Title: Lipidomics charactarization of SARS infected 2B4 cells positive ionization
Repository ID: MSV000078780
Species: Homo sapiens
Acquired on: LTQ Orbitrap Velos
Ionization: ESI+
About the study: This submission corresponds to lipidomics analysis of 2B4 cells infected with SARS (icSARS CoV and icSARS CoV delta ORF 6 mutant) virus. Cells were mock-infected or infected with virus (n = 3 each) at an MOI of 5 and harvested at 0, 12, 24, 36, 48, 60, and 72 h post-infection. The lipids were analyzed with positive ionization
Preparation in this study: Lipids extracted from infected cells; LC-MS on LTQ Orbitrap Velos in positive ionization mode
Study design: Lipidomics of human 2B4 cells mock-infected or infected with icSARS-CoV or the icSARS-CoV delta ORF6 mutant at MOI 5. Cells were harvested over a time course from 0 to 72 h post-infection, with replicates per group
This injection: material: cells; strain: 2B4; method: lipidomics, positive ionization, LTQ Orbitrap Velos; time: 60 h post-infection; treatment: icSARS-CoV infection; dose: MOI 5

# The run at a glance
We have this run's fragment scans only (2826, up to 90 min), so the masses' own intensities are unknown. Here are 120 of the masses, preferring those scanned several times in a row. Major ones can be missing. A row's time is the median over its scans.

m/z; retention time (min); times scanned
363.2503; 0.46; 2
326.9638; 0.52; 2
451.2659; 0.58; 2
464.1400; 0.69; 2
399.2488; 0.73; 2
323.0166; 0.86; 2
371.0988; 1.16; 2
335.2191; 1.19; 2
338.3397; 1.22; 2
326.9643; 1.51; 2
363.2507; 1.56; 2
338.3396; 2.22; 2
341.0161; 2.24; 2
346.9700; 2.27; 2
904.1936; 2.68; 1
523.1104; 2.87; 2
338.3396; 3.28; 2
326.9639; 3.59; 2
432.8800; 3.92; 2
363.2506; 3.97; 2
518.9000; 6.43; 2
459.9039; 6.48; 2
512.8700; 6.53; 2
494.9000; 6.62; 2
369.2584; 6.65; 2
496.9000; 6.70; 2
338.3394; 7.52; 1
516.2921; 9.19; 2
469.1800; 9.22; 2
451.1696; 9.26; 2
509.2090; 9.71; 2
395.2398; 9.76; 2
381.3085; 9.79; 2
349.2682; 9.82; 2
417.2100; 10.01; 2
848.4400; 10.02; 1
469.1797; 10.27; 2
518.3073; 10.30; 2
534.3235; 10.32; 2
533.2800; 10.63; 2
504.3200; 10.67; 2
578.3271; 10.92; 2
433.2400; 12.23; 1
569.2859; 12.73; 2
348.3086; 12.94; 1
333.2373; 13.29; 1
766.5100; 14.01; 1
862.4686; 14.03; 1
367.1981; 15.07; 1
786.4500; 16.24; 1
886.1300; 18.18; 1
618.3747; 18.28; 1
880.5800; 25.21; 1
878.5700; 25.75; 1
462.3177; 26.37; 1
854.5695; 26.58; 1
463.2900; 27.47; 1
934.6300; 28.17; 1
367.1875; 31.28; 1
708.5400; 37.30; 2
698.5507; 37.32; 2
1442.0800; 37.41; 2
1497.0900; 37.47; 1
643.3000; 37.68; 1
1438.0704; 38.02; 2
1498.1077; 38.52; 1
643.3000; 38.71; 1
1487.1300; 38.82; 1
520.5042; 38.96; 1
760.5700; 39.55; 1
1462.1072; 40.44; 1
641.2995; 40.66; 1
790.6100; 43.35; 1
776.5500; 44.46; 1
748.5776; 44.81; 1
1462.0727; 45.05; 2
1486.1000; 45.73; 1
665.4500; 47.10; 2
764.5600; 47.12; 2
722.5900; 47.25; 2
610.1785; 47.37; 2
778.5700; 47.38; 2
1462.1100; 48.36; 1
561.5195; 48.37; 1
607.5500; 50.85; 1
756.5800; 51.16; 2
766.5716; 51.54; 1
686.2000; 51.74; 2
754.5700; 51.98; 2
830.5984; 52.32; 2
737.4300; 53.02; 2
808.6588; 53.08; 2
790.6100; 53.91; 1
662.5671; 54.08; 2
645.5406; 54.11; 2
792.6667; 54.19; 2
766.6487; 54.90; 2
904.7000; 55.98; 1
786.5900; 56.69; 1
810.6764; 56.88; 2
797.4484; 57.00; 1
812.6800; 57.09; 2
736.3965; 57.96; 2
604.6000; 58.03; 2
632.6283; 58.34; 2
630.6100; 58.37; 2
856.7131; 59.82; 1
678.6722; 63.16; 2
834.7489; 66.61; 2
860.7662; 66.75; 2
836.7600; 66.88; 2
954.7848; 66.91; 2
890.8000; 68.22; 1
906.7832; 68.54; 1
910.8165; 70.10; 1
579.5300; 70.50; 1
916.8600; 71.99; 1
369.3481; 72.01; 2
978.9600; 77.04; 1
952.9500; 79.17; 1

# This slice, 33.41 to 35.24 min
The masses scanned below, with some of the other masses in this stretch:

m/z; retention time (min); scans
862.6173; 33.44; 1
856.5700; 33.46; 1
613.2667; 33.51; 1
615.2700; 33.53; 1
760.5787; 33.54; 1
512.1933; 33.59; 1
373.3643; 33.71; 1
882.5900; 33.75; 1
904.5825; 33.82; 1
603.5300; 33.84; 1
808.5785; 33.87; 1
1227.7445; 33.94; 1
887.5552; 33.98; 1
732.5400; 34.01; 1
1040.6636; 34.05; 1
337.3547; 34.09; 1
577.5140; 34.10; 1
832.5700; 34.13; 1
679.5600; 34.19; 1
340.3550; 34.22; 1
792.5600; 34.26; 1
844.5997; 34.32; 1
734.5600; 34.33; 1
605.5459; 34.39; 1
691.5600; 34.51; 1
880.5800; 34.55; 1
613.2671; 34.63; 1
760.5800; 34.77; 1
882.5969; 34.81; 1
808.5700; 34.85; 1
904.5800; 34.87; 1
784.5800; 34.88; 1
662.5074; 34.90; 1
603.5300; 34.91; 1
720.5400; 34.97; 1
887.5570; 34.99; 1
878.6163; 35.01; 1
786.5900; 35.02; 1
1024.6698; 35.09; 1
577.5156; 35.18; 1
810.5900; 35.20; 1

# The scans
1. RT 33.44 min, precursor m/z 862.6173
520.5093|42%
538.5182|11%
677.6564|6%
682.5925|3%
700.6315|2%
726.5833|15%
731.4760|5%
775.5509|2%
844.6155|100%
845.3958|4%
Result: C46H88NO13+; most likely C46H87NO13 as [M+H]+. No structure assigned.
Peaks: 520.5093 C34H66NO2+; 538.5182 C34H68NO3+; 726.5833 C42H80NO8+ (C4H8O5 lost); 844.6155 C46H86NO12+ (H2O lost)

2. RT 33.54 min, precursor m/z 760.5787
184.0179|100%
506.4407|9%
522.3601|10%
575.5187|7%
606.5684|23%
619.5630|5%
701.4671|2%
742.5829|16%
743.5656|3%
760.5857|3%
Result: Tentative composition C42H83NO8P+. This scan alone may not settle the call. Much of the strong signal is not assigned to this ion.

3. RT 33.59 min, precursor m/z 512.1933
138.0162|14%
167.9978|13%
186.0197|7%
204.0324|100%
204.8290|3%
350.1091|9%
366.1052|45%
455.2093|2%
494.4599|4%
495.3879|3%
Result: Tentative composition C20H34NO14+. This scan alone may not settle the call.
Peaks: 138.0162 C6H4NO3+; 204.0324 C3H10NO9+; 350.1091 C13H20NO10+ (C7H14O4 lost); 366.1052 C13H20NO11+ (C7H14O3 lost)
Possible structures (probability): globo-H, CC(=O)NC1C(O)OC(CO)C(O)C1OC1OC(CO)C(O)C(O)C1OC1OC(C)C(O)C(O)C1O as [M+H-H2O]+ 8%; CC(=O)NC1=COC(CO)C(OC2OC(CO)C(O)C(O)C2OC2OC(C)C(O)C(O)C2O)C1O as [M+H]+ 6%; CC(=O)NC1=COC(CO)C(O)C1OC1OC(CO)C(O)C(O)C1OC1OC(C)C(O)C(O)C1O as [M+H]+ 3%; none of these 83%

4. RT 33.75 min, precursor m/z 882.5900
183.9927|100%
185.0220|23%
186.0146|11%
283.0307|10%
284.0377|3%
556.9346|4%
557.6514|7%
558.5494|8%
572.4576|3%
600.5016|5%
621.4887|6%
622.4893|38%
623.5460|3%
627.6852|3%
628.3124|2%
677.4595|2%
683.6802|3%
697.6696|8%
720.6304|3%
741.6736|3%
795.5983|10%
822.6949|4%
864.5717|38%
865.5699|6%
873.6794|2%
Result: Tentative composition C52H85NO8P+. This scan alone may not settle the call.
Peaks: 186.0146 C3H9NO6P+; 697.6696 C51H85+ (CNO8P lost); 795.5983 C50H84O5P+ (C2HNO3 lost); 865.5699 C52H82O8P+ (NH3 lost)

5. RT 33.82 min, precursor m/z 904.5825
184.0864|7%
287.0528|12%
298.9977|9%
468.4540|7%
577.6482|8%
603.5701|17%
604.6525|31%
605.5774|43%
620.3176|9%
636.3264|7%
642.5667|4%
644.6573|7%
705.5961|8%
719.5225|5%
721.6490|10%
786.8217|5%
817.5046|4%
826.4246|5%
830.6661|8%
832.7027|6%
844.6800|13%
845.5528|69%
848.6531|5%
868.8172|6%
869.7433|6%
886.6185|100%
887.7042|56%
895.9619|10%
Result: Tentative composition C45H88NNaO13P+. This ion alone may not settle the call.

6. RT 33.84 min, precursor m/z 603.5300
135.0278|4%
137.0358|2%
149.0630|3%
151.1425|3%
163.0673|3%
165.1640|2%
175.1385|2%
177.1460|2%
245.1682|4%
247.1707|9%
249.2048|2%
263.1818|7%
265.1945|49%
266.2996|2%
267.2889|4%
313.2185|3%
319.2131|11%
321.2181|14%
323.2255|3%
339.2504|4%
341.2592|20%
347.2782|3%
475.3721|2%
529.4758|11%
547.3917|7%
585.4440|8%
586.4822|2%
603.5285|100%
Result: Tentative composition C39H71O4+.

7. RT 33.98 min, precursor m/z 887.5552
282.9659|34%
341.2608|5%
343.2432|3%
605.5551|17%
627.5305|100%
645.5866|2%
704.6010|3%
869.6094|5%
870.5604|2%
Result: C45H85NaO13P+; most likely C45H85O13P as [M+Na]+. No structure assigned. Likely class: Glycerophospholipids. This scan alone may not settle the call.

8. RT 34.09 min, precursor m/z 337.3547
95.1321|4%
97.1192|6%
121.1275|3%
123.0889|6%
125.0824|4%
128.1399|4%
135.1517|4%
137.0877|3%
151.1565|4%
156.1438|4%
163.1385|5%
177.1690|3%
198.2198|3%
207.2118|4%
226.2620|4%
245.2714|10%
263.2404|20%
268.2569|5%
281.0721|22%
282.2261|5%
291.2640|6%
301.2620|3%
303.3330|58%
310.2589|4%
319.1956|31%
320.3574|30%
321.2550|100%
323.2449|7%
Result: Tentative composition C22H45N2+. This scan alone may not settle the call. Much of the strong signal is not assigned to this ion.

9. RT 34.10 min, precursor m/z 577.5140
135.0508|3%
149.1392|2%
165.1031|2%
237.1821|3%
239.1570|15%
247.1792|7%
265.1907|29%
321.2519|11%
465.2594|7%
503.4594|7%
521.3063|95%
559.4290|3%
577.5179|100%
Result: Tentative composition C37H69O4+. This scan alone may not settle the call. Much of the strong signal is not assigned to this ion.

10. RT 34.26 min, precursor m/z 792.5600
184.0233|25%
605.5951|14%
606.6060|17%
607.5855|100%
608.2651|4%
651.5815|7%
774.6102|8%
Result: Tentative composition C45H79NO8P+.

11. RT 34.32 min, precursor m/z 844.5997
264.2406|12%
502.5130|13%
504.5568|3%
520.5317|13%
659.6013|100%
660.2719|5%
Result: phosphatidylserine; PS 40:2; C46H86NO10P; [M+H]+.

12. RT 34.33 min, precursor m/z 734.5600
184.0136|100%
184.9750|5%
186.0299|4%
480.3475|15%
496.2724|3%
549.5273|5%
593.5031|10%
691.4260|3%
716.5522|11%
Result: Mass differences fit H2O to 716.5522. Candidate ion formulas, none certain: C49H72N3O2+, score 0.41. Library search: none.

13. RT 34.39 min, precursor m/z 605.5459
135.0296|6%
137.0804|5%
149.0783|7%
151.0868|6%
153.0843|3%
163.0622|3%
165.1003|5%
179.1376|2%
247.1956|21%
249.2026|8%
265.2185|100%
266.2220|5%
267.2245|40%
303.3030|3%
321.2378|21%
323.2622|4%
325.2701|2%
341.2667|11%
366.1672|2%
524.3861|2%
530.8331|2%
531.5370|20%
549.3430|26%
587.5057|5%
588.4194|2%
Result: Composition C39H73O4+; not identified further. This scan alone may not settle the call.

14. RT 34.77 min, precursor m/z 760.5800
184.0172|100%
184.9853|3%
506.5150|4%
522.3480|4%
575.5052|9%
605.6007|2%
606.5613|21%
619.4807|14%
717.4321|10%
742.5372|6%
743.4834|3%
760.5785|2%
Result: A weak lead: PC 34:1, C42H83NO8P, [M]+. This scan alone may not settle the call.
Peaks: 184.0172 C7H7NO3P+; 575.5052 C37H67O4+; 606.5613 C35H77NO4P+ (C7H6O4 lost); 760.5785 C42H83NO8P+ (precursor)

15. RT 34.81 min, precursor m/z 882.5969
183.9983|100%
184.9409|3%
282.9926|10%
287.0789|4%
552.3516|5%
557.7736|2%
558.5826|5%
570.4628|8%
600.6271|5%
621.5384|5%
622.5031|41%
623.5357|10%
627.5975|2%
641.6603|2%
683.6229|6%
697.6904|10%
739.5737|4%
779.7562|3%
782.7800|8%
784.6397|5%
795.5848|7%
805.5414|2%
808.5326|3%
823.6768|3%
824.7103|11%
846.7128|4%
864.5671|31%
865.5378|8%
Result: A weak lead: PC 44:10, C52H84NO8P, [M+H]+. This scan alone may not settle the call.
Peaks: 183.9983 C3H7NO6P+; 287.0789 C16H16O3P+

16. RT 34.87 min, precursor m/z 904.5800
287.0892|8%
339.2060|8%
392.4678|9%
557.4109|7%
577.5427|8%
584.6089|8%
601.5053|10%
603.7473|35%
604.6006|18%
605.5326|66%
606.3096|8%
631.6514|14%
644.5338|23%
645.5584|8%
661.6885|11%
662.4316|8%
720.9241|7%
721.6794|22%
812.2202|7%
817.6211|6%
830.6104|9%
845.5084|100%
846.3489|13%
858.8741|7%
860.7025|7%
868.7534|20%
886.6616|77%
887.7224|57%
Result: Tentative composition C47H87NO13P+. This scan alone may not settle the call.

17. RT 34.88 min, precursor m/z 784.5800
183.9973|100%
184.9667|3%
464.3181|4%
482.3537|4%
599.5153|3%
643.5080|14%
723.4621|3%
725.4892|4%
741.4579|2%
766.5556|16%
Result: Tentative composition C44H83NO8P+. Much of the strong signal is not assigned to this ion.

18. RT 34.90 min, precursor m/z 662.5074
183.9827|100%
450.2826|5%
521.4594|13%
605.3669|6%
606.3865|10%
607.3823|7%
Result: Tentative composition C36H73NO7P+. This scan alone may not settle the call. Much of the strong signal is not assigned to this ion.

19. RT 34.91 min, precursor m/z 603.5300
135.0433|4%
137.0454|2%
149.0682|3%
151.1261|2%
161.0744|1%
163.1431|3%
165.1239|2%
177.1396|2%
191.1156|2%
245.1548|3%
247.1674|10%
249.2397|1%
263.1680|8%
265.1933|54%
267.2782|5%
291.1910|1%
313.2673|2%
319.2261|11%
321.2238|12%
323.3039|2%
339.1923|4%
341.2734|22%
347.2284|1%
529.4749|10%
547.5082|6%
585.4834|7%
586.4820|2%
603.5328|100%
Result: C39H71O4+; most likely C39H72O5 as [M+H-H2O]+. No structure assigned. Likely class: Glycerolipids. This scan alone may not settle the call.
Peaks: 135.0433 C8H7O2+; 245.1548 C16H21O2+; 247.1674 C16H23O2+; 265.1933 C20H25+; 319.2261 C20H31O3+; 547.5082 C36H67O3+ (C3H4O lost); 603.5328 C39H71O4+ (precursor)

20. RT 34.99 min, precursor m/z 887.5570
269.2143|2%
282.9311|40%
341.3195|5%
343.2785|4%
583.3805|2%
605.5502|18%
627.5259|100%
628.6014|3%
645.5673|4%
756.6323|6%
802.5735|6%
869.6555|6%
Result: C45H85NaO13P+; most likely C45H85O13P as [M+Na]+. No structure assigned. This scan alone may not settle the call.

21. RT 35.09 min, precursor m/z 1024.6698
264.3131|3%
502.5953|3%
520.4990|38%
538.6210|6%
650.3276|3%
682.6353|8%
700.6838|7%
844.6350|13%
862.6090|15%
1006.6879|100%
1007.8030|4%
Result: Tentative composition C52H98NO18+. Much of the strong signal is not assigned to this ion.

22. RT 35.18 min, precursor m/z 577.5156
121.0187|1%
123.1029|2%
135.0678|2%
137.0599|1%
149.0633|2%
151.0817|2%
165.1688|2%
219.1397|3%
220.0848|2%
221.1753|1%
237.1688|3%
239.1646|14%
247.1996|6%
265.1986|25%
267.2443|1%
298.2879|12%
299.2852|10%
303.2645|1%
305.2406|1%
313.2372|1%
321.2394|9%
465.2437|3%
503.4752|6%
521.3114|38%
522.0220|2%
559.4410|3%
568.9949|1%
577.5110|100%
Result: Composition C37H69O4+; not identified further. This scan alone may not settle the call.

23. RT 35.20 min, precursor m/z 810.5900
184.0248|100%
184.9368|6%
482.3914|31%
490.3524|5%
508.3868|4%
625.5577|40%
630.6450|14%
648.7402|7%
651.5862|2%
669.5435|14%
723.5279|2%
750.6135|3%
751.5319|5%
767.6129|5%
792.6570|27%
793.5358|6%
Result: Tentative composition C46H85NO8P+. This scan alone may not settle the call.
Peaks: 184.0248 C7H6NO5+; 482.3914 C25H57NO5P+; 490.3524 C29H48NO5+; 625.5577 C42H73O3+ (C4H12NO5P lost); 630.6450 C43H84NO+ (C3HO7P lost); 751.5319 C43H76O8P+ (C3H9N lost)

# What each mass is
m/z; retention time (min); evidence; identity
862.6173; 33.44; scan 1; probably C46H87NO13 [M+H]+
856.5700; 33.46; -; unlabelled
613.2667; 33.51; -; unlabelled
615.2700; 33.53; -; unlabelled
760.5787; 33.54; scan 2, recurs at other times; tentatively C42H83NO8P+ (the spectrum may be mixed) (perhaps background, or a peak's tail)
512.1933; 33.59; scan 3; tentatively C20H34NO14+
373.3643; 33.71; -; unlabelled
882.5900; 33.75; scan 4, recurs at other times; tentatively C52H85NO8P+ (perhaps background, or a peak's tail)
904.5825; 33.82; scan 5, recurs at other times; tentatively C45H88NNaO13P+ (perhaps background, or a peak's tail)
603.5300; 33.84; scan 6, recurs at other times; tentatively C39H71O4+ (perhaps background, or a peak's tail)
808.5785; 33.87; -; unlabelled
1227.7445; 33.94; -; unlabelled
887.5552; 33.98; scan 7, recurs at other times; probably C45H85O13P [M+Na]+ (perhaps background, or a peak's tail)
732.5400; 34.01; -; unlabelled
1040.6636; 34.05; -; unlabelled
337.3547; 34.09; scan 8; tentatively C22H45N2+ (the spectrum may be mixed)
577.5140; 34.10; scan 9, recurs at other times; tentatively C37H69O4+ (the spectrum may be mixed) (perhaps background, or a peak's tail)
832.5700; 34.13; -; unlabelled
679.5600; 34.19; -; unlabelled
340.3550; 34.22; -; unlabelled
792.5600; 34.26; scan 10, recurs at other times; tentatively C45H79NO8P+ (perhaps background, or a peak's tail)
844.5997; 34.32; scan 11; PS 40:2, C46H86NO10P [M+H]+
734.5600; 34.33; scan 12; unlabelled
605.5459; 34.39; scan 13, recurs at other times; probably C39H73O4+ (perhaps background, or a peak's tail)
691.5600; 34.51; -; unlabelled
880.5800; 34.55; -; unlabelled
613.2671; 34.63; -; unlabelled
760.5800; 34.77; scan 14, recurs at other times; tentatively PC 34:1, C42H83NO8P [M]+ (perhaps background, or a peak's tail)
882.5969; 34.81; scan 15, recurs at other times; tentatively PC 44:10, C52H84NO8P [M+H]+ (perhaps background, or a peak's tail)
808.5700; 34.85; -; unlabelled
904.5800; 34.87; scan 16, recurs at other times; tentatively C47H87NO13P+ (perhaps background, or a peak's tail)
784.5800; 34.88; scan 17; tentatively C44H83NO8P+ (the spectrum may be mixed)
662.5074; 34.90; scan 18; tentatively C36H73NO7P+ (the spectrum may be mixed)
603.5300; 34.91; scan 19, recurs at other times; probably C39H72O5 [M+H-H2O]+ (perhaps background, or a peak's tail)
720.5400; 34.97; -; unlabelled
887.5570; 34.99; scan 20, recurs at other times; probably C45H85O13P [M+Na]+ (perhaps background, or a peak's tail)
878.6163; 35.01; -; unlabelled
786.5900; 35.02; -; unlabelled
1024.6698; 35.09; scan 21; tentatively C52H98NO18+ (the spectrum may be mixed)
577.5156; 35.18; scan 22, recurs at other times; probably C37H69O4+ (perhaps background, or a peak's tail)
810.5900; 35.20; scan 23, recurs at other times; tentatively C46H85NO8P+ (perhaps background, or a peak's tail)